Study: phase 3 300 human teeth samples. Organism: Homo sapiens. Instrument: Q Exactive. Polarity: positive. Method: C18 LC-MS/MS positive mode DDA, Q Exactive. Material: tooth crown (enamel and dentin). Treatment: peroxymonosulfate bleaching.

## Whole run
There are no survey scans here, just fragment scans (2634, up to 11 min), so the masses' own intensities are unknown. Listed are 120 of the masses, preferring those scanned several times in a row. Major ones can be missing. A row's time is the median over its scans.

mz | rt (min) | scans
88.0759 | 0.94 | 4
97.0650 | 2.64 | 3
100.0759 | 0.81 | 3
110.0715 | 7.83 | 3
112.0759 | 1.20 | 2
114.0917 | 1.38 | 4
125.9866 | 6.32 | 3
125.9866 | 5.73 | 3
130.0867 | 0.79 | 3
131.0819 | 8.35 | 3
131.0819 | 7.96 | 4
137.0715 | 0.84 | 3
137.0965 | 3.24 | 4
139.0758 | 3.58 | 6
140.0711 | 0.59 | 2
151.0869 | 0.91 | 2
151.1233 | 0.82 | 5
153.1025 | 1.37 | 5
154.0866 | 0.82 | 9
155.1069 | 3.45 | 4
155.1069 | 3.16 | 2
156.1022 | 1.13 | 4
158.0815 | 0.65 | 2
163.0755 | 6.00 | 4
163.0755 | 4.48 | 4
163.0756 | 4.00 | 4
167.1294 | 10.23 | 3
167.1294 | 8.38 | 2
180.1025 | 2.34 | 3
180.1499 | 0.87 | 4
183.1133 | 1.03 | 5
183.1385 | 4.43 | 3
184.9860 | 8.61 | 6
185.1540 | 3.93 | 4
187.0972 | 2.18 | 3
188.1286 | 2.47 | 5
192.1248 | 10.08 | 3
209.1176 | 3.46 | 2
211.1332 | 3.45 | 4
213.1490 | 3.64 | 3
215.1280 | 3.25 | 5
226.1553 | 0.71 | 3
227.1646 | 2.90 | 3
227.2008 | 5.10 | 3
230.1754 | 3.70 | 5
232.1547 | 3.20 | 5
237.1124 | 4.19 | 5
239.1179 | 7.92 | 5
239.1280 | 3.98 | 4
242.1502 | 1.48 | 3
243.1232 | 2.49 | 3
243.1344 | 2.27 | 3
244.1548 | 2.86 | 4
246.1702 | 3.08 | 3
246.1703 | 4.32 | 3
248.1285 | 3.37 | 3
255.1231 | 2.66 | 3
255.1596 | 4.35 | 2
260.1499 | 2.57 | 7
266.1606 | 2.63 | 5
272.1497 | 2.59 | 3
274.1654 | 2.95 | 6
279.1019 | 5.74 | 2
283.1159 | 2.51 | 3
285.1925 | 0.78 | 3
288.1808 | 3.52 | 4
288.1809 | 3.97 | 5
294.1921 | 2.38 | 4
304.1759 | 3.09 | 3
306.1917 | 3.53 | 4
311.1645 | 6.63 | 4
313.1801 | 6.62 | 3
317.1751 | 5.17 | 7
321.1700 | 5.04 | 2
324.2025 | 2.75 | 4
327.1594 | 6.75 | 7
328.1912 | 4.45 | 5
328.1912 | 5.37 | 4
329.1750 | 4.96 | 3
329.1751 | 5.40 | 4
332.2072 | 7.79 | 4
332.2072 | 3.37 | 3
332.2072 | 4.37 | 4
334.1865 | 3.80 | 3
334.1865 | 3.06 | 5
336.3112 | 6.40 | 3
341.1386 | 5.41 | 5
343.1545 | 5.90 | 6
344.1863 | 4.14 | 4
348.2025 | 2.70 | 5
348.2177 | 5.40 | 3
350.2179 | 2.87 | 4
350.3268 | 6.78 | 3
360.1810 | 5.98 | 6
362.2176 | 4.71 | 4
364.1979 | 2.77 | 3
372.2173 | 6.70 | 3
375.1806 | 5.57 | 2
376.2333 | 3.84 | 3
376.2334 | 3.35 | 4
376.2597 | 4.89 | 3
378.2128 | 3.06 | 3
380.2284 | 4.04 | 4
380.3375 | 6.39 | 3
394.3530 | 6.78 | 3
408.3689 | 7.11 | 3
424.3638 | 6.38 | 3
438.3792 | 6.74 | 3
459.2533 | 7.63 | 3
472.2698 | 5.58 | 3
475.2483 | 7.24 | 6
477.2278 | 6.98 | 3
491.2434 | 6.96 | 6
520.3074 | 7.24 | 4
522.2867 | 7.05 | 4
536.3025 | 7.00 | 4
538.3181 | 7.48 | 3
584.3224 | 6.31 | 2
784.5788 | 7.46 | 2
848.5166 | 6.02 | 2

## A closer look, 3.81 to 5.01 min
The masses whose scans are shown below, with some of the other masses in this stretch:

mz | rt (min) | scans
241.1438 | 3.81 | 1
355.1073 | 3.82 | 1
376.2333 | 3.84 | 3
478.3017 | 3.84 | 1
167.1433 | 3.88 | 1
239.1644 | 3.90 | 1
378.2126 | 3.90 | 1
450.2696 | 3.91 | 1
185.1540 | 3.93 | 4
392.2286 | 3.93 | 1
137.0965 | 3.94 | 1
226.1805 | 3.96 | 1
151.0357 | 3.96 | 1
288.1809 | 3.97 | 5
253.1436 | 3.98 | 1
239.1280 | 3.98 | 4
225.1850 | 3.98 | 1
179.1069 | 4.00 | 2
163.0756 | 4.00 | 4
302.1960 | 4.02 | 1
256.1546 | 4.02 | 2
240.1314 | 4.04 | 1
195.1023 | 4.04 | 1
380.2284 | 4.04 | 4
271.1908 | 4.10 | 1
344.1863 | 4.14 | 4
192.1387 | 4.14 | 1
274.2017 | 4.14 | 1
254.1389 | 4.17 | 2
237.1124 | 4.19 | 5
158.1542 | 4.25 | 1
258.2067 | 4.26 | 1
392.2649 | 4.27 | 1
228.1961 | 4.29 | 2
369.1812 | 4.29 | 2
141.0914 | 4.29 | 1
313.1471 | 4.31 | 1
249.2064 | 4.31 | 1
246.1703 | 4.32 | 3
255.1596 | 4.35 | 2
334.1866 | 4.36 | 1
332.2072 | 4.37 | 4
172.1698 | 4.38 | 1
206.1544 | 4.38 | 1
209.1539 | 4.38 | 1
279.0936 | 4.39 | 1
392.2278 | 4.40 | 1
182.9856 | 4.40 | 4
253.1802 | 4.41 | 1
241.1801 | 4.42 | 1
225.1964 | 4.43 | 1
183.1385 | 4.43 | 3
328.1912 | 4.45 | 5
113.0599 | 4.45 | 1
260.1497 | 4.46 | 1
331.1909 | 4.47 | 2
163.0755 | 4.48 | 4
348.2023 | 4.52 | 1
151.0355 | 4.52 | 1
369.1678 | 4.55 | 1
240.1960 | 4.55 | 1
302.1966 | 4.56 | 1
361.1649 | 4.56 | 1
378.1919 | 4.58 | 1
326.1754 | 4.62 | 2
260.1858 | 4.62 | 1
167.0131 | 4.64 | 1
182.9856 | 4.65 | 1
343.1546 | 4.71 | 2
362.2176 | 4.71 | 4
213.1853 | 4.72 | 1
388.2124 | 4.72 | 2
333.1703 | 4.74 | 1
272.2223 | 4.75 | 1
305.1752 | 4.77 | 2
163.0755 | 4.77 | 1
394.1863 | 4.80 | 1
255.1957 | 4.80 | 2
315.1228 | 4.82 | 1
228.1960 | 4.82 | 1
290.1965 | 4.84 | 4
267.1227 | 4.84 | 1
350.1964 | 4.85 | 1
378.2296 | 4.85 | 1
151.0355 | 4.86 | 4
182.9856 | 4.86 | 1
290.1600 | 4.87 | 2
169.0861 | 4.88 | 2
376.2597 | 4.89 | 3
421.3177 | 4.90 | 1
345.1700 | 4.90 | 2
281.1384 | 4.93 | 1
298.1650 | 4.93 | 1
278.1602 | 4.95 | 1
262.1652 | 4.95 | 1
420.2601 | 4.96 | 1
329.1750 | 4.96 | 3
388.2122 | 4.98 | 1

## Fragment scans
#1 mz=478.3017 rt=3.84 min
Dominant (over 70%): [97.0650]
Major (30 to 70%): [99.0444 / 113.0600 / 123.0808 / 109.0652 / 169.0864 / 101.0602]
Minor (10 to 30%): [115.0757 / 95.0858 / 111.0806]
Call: Likely formula C23H40O9 ([M+NH4]+, ion C23H44NO9+). (p = 0.83).
Assigned peaks: 95.0858 C7H11+; 97.0650 C6H9O+; 99.0444 C5H7O2+; 101.0602 C5H9O2+; 109.0652 C7H9O+; 111.0806 C7H11O+; 113.0600 C6H9O2+; 115.0757 C6H11O2+; 169.0864 C9H13O3+

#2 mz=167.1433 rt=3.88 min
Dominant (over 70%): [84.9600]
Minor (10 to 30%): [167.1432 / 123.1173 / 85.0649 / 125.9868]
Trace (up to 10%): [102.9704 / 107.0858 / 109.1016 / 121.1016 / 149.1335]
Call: Ion formula C11H19O+; adduct and structure open. Much of the strong signal is not assigned to this ion.

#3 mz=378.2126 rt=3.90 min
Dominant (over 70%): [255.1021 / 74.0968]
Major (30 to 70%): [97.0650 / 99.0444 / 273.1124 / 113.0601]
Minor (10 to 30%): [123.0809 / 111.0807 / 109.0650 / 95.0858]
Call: Best ion formula, uncertain: C17H32NO8+. This scan alone may not settle the call. (p = 0.89).
Assigned peaks: 95.0858 C7H11+; 97.0650 C6H9O+; 99.0444 C5H7O2+; 109.0650 C7H9O+; 111.0807 C7H11O+; 113.0601 C6H9O2+

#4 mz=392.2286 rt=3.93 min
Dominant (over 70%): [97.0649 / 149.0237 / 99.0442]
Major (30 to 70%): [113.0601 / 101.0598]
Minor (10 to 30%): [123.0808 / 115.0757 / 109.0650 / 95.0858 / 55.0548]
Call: Likely formula C18H30O8 ([M+NH4]+, ion C18H34NO8+). This scan alone may not settle the call. (p = 0.91).
Assigned peaks: 55.0548 C4H7+; 95.0858 C7H11+; 97.0649 C6H9O+; 99.0442 C5H7O2+; 101.0598 C5H9O2+; 109.0650 C7H9O+; 113.0601 C6H9O2+; 115.0757 C6H11O2+; 149.0237 C8H5O3+

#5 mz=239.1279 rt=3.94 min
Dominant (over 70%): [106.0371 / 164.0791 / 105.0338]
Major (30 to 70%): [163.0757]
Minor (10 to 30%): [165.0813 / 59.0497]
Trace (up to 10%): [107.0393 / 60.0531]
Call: Likely formula C13H18O4 ([M+H]+, ion C13H19O4+). Much of the strong signal is not assigned to this ion.

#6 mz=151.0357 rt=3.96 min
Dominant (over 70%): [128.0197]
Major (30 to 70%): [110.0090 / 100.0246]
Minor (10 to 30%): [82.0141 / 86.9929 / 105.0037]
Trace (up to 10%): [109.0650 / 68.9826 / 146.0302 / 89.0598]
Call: Likely magnesium adduct ion: MgC5H7N2O2+. (p = 0.79)

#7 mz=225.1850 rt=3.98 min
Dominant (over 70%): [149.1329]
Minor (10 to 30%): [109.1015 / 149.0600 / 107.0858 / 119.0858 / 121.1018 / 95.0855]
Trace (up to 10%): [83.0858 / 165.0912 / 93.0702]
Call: Likely formula C14H24O2 ([M+H]+, ion C14H25O2+). (p = 0.88).
Assigned peaks: 83.0858 C6H11+; 93.0702 C7H9+; 95.0855 C7H11+; 107.0858 C8H11+; 109.1015 C8H13+; 119.0858 C9H11+; 121.1018 C9H13+; 149.1329 C11H17+ loss of C3H8O2

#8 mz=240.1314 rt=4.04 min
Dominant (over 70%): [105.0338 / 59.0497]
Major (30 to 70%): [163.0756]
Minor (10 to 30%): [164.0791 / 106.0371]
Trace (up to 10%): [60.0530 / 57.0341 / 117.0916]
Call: Likely formula C13H18O4 ([M+H]+, ion C13H19O4+). What was isolated is the M+1 isotope of that ion. (p = 0.92)

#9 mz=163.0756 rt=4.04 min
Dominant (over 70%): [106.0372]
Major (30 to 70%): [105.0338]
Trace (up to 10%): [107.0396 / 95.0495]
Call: Ion formula C10H11O2+; adduct and structure open. May be an in-source fragment. Much of the strong signal is not assigned to this ion.

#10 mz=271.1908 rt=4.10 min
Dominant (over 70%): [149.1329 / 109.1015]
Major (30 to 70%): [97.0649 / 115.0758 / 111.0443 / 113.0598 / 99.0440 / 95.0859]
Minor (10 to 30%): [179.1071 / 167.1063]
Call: Likely formula C15H26O4 ([M+H]+, ion C15H27O4+). (p = 0.84).
Assigned peaks: 95.0859 C7H11+; 97.0649 C6H9O+; 99.0440 C5H7O2+; 109.1015 C8H13+; 111.0443 C6H7O2+; 113.0598 C6H9O2+; 115.0758 C6H11O2+; 149.1329 C11H17+; 167.1063 C10H15O2+

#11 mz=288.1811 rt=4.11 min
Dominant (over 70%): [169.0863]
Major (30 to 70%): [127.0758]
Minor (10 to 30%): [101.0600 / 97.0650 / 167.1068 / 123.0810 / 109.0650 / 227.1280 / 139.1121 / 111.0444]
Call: Likely formula C14H22O5 ([M+NH4]+, ion C14H26NO5+). (p = 0.76).
Assigned peaks: 97.0650 C6H9O+; 101.0600 C5H9O2+; 109.0650 C7H9O+; 111.0444 C6H7O2+; 127.0758 C7H11O2+; 139.1121 C9H15O+; 167.1068 C10H15O2+; 169.0863 C9H13O3+; 227.1280 C12H19O4+ loss of C2H7NO

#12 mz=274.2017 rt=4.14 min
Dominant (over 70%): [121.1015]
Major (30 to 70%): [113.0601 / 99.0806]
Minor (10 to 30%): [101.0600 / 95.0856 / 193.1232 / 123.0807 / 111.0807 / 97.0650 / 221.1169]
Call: Likely formula C14H24O4 ([M+NH4]+, ion C14H28NO4+). (p = 0.82).
Assigned peaks: 95.0856 C7H11+; 97.0650 C6H9O+; 99.0806 C6H11O+; 101.0600 C5H9O2+; 111.0807 C7H11O+; 113.0601 C6H9O2+; 121.1015 C9H13+; 193.1232 C12H17O2+

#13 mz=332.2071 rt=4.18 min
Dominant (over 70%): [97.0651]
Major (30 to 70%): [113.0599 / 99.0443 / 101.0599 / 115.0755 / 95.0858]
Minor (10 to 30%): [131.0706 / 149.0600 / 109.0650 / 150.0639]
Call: Likely formula C16H26O6 ([M+NH4]+, ion C16H30NO6+). (p = 0.86).
Assigned peaks: 95.0858 C7H11+; 97.0651 C6H9O+; 99.0443 C5H7O2+; 101.0599 C5H9O2+; 109.0650 C7H9O+; 113.0599 C6H9O2+; 115.0755 C6H11O2+; 131.0706 C6H11O3+; 149.0600 C9H9O2+

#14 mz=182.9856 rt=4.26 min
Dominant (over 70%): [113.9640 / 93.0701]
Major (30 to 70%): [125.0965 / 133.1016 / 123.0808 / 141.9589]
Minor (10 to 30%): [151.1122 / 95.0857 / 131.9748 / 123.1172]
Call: Likely iron adduct ion: FeC5H7N2O2+. (p = 0.72)

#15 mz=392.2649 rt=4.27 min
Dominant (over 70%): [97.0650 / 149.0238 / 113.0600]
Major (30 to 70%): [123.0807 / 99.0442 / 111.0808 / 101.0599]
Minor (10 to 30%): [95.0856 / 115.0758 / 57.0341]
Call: Likely formula C19H34O7 ([M+NH4]+, ion C19H38NO7+). (p = 0.88).
Assigned peaks: 57.0341 C3H5O+; 95.0856 C7H11+; 97.0650 C6H9O+; 99.0442 C5H7O2+; 101.0599 C5H9O2+; 111.0808 C7H11O+; 113.0600 C6H9O2+; 115.0758 C6H11O2+; 149.0238 C8H5O3+

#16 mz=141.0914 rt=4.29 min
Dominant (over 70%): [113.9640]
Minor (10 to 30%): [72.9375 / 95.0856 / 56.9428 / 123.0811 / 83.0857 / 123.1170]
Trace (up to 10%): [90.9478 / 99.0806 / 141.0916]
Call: Likely formula C8H12O2 ([M+H]+, ion C8H13O2+). Much of the strong signal is not assigned to this ion.

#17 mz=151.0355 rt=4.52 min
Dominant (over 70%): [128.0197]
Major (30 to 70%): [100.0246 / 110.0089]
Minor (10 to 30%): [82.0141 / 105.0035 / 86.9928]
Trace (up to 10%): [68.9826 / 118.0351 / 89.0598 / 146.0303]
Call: Likely magnesium adduct ion: MgC5H7N2O2+. (p = 0.79)

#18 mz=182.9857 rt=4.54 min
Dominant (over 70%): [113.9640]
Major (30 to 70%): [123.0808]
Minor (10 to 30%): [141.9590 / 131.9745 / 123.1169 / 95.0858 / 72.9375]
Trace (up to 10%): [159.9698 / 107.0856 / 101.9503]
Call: Likely iron adduct ion: FeC5H7N2O2+. (p = 0.75)

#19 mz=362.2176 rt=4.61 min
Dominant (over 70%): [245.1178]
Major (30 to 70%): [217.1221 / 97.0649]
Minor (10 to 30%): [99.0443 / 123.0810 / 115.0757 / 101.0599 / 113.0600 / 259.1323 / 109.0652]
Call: Best ion formula, uncertain: C17H32NO7+. (p = 0.56).
Assigned peaks: 97.0649 C6H9O+; 99.0443 C5H7O2+; 101.0599 C5H9O2+; 109.0652 C7H9O+; 113.0600 C6H9O2+; 115.0757 C6H11O2+; 217.1221 C14H17O2+; 245.1178 C15H17O3+

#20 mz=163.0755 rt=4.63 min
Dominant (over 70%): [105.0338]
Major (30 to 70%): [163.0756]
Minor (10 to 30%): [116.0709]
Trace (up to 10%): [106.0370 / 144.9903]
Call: Likely formula C10H10O2 ([M+H]+, ion C10H11O2+). (p = 0.85).
Assigned peaks: 105.0338 C7H5O+ loss of C3H6O; 163.0756 precursor
Ranked candidates for C10H10O2 [M+H]+: Allyl benzoate, C=CCOC(=O)c1ccccc1: 0.13; Benzoylacetone, CC(=O)CC(=O)c1ccccc1: 0.10; 1-(7-methoxycyclohepta-1,3,4,6-tetraen-1-yl)ethanone, COC1=CC=C=CC=C1C(C)=O: 0.08; none of these: 0.69

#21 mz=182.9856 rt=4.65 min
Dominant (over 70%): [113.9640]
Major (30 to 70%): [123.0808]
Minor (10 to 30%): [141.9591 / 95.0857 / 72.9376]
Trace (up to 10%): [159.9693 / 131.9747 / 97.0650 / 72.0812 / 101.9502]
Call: Likely iron adduct ion: FeC5H7N2O2+. (p = 0.75)

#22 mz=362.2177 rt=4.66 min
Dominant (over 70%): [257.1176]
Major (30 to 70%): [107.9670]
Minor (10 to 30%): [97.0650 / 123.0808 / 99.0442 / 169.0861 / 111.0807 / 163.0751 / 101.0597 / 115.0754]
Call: Best ion formula, uncertain: C17H32NO7+. (p = 0.55).
Assigned peaks: 97.0650 C6H9O+; 99.0442 C5H7O2+; 101.0597 C5H9O2+; 111.0807 C7H11O+; 115.0754 C6H11O2+; 163.0751 C10H11O2+; 169.0861 C9H13O3+

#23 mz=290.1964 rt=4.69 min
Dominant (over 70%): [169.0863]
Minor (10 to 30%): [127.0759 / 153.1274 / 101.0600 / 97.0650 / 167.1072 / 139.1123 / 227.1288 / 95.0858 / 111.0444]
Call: Likely formula C14H24O5 ([M+NH4]+, ion C14H28NO5+). (p = 0.88).
Assigned peaks: 95.0858 C7H11+; 97.0650 C6H9O+; 101.0600 C5H9O2+; 111.0444 C6H7O2+; 127.0759 C7H11O2+; 139.1123 C9H15O+; 153.1274 C10H17O+; 227.1288 C12H19O4+

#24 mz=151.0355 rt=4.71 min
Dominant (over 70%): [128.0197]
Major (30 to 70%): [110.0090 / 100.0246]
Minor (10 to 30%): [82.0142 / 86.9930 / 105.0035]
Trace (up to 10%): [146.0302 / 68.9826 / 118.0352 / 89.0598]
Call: Likely magnesium adduct ion: MgC5H7N2O2+. (p = 0.79)

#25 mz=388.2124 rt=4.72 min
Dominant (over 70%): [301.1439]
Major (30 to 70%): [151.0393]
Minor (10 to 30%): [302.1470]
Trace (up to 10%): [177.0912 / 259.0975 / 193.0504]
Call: Best ion formula, uncertain: C22H30NO5+. (p = 0.80).
Assigned peaks: 151.0393 C8H7O3+; 177.0912 C11H13O2+; 301.1439 C18H21O4+ loss of C4H9NO

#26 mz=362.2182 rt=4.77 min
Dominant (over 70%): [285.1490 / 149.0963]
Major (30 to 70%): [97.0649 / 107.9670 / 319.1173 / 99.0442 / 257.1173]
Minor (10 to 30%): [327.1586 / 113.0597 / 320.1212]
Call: Best ion formula, uncertain: C17H32NO7+. This scan alone may not settle the call. Much of the strong signal is not assigned to this ion.

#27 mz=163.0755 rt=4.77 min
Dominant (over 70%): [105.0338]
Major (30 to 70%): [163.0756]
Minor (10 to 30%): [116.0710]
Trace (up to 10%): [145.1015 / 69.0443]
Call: Likely formula C10H10O2 ([M+H]+, ion C10H11O2+). (p = 0.82).
Assigned peaks: 105.0338 C7H5O+ loss of C3H6O; 163.0756 precursor
Ranked candidates for C10H10O2 [M+H]+: Allyl benzoate, C=CCOC(=O)c1ccccc1: 0.13; 1-hexa-1,3,5-triynoxybutan-2-ol, C#CC#CC#COCC(O)CC: 0.13; Benzoylacetone, CC(=O)CC(=O)c1ccccc1: 0.08; none of these: 0.66

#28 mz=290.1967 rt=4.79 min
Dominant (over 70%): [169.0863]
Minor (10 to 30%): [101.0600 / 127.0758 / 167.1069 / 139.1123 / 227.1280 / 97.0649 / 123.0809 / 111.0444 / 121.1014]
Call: Likely formula C14H24O5 ([M+NH4]+, ion C14H28NO5+). (p = 0.91).
Assigned peaks: 97.0649 C6H9O+; 101.0600 C5H9O2+; 111.0444 C6H7O2+; 121.1014 C9H13+; 127.0758 C7H11O2+; 139.1123 C9H15O+; 227.1280 C12H19O4+

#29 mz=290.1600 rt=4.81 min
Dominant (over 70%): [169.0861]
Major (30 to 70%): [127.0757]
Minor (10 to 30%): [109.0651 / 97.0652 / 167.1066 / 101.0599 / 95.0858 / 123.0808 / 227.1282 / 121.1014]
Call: Ion formula C13H24NO6+; adduct and structure open. (p = 0.98).
Assigned peaks: 95.0858 C7H11+; 97.0652 C6H9O+; 101.0599 C5H9O2+; 109.0651 C7H9O+; 121.1014 C9H13+; 127.0757 C7H11O2+; 167.1066 C10H15O2+; 169.0861 C9H13O3+; 227.1282 C12H19O4+ loss of CH5NO2

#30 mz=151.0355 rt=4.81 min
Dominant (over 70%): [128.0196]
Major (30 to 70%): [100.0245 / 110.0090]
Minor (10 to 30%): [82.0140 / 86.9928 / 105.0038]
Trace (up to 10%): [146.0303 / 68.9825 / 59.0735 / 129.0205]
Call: Likely magnesium adduct ion: MgC5H7N2O2+. (p = 0.79)

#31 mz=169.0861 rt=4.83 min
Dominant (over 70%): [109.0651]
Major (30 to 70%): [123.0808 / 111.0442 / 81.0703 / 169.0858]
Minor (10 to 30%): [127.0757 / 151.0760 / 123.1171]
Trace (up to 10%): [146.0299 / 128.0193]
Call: Ion formula C9H13O3+; adduct and structure open. (p = 1.00).
Assigned peaks: 81.0703 C6H9+ loss of C3H4O3; 109.0651 C7H9O+ loss of C2H4O2; 111.0442 C6H7O2+ loss of C3H6O; 127.0757 C7H11O2+ loss of C2H2O; 151.0760 C9H11O2+ loss of H2O; 169.0858 precursor

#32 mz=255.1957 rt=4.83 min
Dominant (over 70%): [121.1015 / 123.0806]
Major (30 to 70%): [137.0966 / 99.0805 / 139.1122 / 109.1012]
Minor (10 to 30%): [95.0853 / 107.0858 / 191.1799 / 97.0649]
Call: Ion formula C15H27O3+; adduct and structure open. (p = 1.00).
Assigned peaks: 95.0853 C7H11+; 97.0649 C6H9O+; 99.0805 C6H11O+; 107.0858 C8H11+; 109.1012 C8H13+; 121.1015 C9H13+; 137.0966 C9H13O+; 139.1122 C9H15O+; 191.1799 C14H23+ loss of CH2O2 + H2O

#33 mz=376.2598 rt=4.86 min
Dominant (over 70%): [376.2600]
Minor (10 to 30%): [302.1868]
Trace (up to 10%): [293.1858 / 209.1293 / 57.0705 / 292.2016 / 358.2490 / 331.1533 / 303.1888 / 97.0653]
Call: [M+H]+ of C21H33N3O3, probably CC(C)(C)C(=O)Nc1cc(NC(=O)C(C)(C)C)cc(NC(=O)C(C)(C)C)c1. (p = 0.74).
Assigned peaks: 57.0705 C4H9+ (*C(C)(C)C); 97.0653 C6H9O+; 209.1293 C11H17N2O2+; 292.2016 C16H26N3O2+ (*Nc1cc(NC(=O)C(C)(C)C)cc(NC(=O)C(C)(C)C)c1); 293.1858 C16H25N2O3+ loss of C5H9N; 302.1868 C17H24N3O2+ loss of C4H10O; 358.2490 C21H32N3O2+ loss of H2O; 376.2600 precursor
Ranked candidates for C21H33N3O3 [M+H]+: CC(C)(C)C(=O)Nc1cc(NC(=O)C(C)(C)C)cc(NC(=O)C(C)(C)C)c1: 0.74; none of these: 0.26

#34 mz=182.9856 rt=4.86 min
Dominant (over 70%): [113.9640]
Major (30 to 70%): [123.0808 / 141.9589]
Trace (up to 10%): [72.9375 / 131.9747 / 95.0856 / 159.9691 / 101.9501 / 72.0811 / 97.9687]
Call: Likely iron adduct ion: FeC5H7N2O2+. (p = 0.75)

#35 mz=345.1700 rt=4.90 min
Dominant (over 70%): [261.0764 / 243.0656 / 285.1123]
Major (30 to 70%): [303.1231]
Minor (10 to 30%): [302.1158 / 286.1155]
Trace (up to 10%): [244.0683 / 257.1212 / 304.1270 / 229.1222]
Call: Likely formula C20H24O5 ([M+H]+, ion C20H25O5+). (p = 0.94).
Assigned peaks: 229.1222 C15H17O2+; 243.0656 C14H11O4+; 261.0764 C14H13O5+ loss of C6H12; 285.1123 C17H17O4+ loss of C3H8O; 302.1158 C17H18O5+•; 303.1231 C17H19O5+ loss of C3H6

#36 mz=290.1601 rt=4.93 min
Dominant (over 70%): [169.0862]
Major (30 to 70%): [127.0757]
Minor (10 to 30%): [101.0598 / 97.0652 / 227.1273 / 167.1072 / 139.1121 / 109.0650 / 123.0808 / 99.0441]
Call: Likely formula C13H20O6 ([M+NH4]+, ion C13H24NO6+). (p = 0.92).
Assigned peaks: 97.0652 C6H9O+; 99.0441 C5H7O2+; 101.0598 C5H9O2+; 109.0650 C7H9O+; 127.0757 C7H11O2+; 139.1121 C9H15O+; 167.1072 C10H15O2+; 169.0862 C9H13O3+

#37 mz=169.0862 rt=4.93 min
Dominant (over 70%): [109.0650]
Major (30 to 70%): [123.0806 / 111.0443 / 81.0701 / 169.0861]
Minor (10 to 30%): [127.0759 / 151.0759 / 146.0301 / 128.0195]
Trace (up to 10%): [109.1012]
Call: Ion formula C9H13O3+; adduct and structure open. (p = 1.00).
Assigned peaks: 81.0701 C6H9+ loss of C3H4O3; 109.0650 C7H9O+ loss of C2H4O2; 111.0443 C6H7O2+ loss of C3H6O; 127.0759 C7H11O2+ loss of C2H2O; 151.0759 C9H11O2+ loss of H2O; 169.0861 precursor

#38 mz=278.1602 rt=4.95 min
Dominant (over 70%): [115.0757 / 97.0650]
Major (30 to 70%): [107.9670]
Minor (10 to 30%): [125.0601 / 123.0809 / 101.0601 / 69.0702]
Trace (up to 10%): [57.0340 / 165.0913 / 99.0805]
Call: Likely formula C12H20O6 ([M+NH4]+, ion C12H24NO6+). (p = 0.90).
Assigned peaks: 57.0340 C3H5O+; 69.0702 C5H9+; 97.0650 C6H9O+; 99.0805 C6H11O+; 101.0601 C5H9O2+; 115.0757 C6H11O2+; 125.0601 C7H9O2+; 165.0913 C10H13O2+

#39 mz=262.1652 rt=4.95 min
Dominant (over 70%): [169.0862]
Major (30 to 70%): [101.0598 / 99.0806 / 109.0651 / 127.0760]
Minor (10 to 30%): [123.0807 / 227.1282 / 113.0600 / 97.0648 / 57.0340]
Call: Likely formula C12H20O5 ([M+NH4]+, ion C12H24NO5+). (p = 0.97).
Assigned peaks: 57.0340 C3H5O+; 97.0648 C6H9O+; 99.0806 C6H11O+; 101.0598 C5H9O2+; 109.0651 C7H9O+; 113.0600 C6H9O2+; 127.0760 C7H11O2+; 169.0862 C9H13O3+; 227.1282 C12H19O4+ loss of H2O + NH3

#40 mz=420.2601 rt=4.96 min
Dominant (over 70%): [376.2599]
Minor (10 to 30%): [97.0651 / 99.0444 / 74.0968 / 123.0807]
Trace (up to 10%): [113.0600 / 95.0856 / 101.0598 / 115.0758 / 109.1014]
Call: Best ion formula, uncertain: C20H38NO8+. Much of the strong signal is not assigned to this ion.

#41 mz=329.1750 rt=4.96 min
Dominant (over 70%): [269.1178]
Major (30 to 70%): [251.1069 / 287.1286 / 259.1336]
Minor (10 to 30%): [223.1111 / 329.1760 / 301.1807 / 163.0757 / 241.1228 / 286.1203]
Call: Likely formula C20H24O4 ([M+H]+, ion C20H25O4+). (p = 0.97).
Assigned peaks: 163.0757 C10H11O2+; 241.1228 C16H17O2+ loss of C4H8O2; 251.1069 C17H15O2+; 259.1336 C16H19O3+ loss of C4H6O; 269.1178 C17H17O3+ loss of C3H8O; 286.1203 C17H18O4+•; 287.1286 C17H19O4+ loss of C3H6; 301.1807 C19H25O3+ loss of CO; 329.1760 precursor

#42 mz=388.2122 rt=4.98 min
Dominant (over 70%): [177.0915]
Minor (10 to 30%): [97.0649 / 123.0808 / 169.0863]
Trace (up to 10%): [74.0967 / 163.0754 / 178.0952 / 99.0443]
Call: Ion formula C22H30NO5+; adduct and structure open. (p = 0.97).
Assigned peaks: 74.0967 C4H12N+; 97.0649 C6H9O+; 99.0443 C5H7O2+; 163.0754 C10H11O2+; 169.0863 C9H13O3+; 177.0915 C11H13O2+

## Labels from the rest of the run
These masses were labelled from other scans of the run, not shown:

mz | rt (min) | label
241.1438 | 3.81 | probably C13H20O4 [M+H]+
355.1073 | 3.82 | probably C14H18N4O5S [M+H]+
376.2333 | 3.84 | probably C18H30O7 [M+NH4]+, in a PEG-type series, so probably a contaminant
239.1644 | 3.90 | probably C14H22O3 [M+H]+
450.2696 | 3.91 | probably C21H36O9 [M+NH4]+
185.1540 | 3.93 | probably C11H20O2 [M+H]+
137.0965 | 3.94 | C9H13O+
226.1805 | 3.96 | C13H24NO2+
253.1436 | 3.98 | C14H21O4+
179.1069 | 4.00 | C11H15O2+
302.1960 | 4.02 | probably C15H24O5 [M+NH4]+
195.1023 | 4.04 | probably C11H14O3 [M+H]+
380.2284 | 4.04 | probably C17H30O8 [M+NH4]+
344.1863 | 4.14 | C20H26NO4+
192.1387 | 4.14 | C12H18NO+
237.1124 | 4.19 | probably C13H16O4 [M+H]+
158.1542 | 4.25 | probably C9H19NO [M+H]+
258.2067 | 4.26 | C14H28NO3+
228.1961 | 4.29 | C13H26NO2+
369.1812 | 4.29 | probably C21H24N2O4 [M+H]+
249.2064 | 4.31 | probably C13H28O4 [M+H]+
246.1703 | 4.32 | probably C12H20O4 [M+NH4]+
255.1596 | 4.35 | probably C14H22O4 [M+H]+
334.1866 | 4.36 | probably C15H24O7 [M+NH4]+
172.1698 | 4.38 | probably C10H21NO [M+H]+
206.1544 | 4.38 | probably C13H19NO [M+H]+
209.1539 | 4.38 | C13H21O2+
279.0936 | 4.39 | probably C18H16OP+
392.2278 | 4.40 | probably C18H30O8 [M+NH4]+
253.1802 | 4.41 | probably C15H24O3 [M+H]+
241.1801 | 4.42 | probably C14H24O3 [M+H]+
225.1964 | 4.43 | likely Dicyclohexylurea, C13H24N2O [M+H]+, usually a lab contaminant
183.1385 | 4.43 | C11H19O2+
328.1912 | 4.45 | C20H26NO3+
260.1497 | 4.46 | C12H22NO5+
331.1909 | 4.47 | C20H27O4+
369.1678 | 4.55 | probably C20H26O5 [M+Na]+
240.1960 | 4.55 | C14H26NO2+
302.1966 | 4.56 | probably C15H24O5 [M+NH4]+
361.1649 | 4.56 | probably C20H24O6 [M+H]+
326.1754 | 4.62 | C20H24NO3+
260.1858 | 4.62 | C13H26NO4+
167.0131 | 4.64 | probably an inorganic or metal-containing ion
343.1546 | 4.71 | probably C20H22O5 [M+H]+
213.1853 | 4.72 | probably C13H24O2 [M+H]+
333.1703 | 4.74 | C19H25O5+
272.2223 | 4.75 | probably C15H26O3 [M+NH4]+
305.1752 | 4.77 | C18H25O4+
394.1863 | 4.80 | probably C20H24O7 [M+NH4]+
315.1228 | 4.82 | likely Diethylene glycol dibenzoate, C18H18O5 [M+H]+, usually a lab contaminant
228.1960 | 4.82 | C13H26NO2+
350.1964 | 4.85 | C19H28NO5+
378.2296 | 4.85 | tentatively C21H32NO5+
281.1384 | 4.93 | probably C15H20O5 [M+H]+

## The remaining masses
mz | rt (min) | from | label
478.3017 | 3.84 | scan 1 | probably C23H40O9 [M+NH4]+
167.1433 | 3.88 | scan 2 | probably C11H19O+ (the spectrum may be mixed)
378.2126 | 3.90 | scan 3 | tentatively C17H32NO8+
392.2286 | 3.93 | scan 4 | probably C18H30O8 [M+NH4]+
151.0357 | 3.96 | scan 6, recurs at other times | probably a magnesium adduct ion (perhaps background, or a peak's tail)
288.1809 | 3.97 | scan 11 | probably C14H22O5 [M+NH4]+, in a PEG-type series, so probably a contaminant
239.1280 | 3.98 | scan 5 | probably C13H18O4 [M+H]+ (the spectrum may be mixed)
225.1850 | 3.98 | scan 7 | probably C14H24O2 [M+H]+
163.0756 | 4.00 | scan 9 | probably C10H11O2+ (the spectrum may be mixed)
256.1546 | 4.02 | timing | probably [M+NH4]+ of the molecule that gives 239.1280 (C13H18O4)
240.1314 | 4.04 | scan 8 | perhaps an isotope peak of C13H19O4+
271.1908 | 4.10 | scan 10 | probably C15H26O4 [M+H]+
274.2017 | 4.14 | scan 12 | probably C14H24O4 [M+NH4]+
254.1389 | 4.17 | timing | probably [M+NH4]+ of the molecule that gives 237.1124 (C13H16O4)
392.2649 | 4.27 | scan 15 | probably C19H34O7 [M+NH4]+
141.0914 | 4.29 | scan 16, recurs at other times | probably C8H12O2 [M+H]+ (the spectrum may be mixed) (perhaps background, or a peak's tail)
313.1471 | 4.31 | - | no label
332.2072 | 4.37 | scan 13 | probably C16H26O6 [M+NH4]+
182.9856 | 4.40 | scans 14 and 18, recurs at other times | probably an iron adduct ion (perhaps background, or a peak's tail)
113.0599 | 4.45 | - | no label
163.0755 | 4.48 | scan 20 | probably C10H10O2 [M+H]+
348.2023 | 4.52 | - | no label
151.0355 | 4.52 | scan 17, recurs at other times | probably a magnesium adduct ion (perhaps background, or a peak's tail)
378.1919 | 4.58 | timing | probably [M+NH4]+ of the molecule that gives 361.1649 (C20H24O6)
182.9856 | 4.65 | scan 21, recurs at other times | probably an iron adduct ion (perhaps background, or a peak's tail)
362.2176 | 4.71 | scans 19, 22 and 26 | tentatively C17H32NO7+
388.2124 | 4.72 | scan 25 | tentatively C22H30NO5+
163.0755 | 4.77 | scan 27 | probably C10H10O2 [M+H]+
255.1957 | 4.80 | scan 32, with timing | probably [M+H]+ of the molecule that gives 272.2223 (C15H26O3)
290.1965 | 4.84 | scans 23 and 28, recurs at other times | probably C14H24O5 [M+NH4]+ (perhaps background, or a peak's tail)
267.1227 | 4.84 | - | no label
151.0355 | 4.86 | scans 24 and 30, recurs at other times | probably a magnesium adduct ion (perhaps background, or a peak's tail)
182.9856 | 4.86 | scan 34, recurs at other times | probably an iron adduct ion (perhaps background, or a peak's tail)
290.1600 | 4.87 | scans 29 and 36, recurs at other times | probably C13H20O6 [M+NH4]+ (perhaps background, or a peak's tail)
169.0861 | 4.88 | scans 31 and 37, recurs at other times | C9H13O3+ (perhaps background, or a peak's tail)
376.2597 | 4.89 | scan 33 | likely CC(C)(C)C(=O)Nc1cc(NC(=O)C(C)(C)C)cc(NC(=O)C(C)(C)C)c1, C21H33N3O3 [M+H]+, usually a lab contaminant
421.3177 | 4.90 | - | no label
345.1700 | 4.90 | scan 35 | probably C20H24O5 [M+H]+
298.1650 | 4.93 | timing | probably [M+NH4]+ of the molecule that gives 281.1384 (C15H20O5)
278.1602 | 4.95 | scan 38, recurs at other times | probably C12H20O6 [M+NH4]+ (perhaps background, or a peak's tail)
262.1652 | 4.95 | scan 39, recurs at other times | probably C12H20O5 [M+NH4]+ (perhaps background, or a peak's tail)
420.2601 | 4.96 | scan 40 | tentatively C20H38NO8+ (the spectrum may be mixed)
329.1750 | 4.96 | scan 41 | probably C20H24O4 [M+H]+
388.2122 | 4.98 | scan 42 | C22H30NO5+

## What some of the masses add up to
- At 3.98 min, 2 masses probably come from one molecule, C13H18O4: 239.1280 [M+H]+ and 256.1546 [M+NH4]+.
- At 4.19 min, 2 masses probably come from one molecule, C13H16O4: 237.1124 [M+H]+ and 254.1389 [M+NH4]+.
- At 4.56 min, 2 masses probably come from one molecule, C20H24O6: 361.1649 [M+H]+ and 378.1919 [M+NH4]+.
- At 4.75 min, 2 masses probably come from one molecule, C15H26O3: 272.2223 [M+NH4]+ and 255.1957 [M+H]+.
- At 4.93 min, 2 masses probably come from one molecule, C15H20O5: 281.1384 [M+H]+ and 298.1650 [M+NH4]+.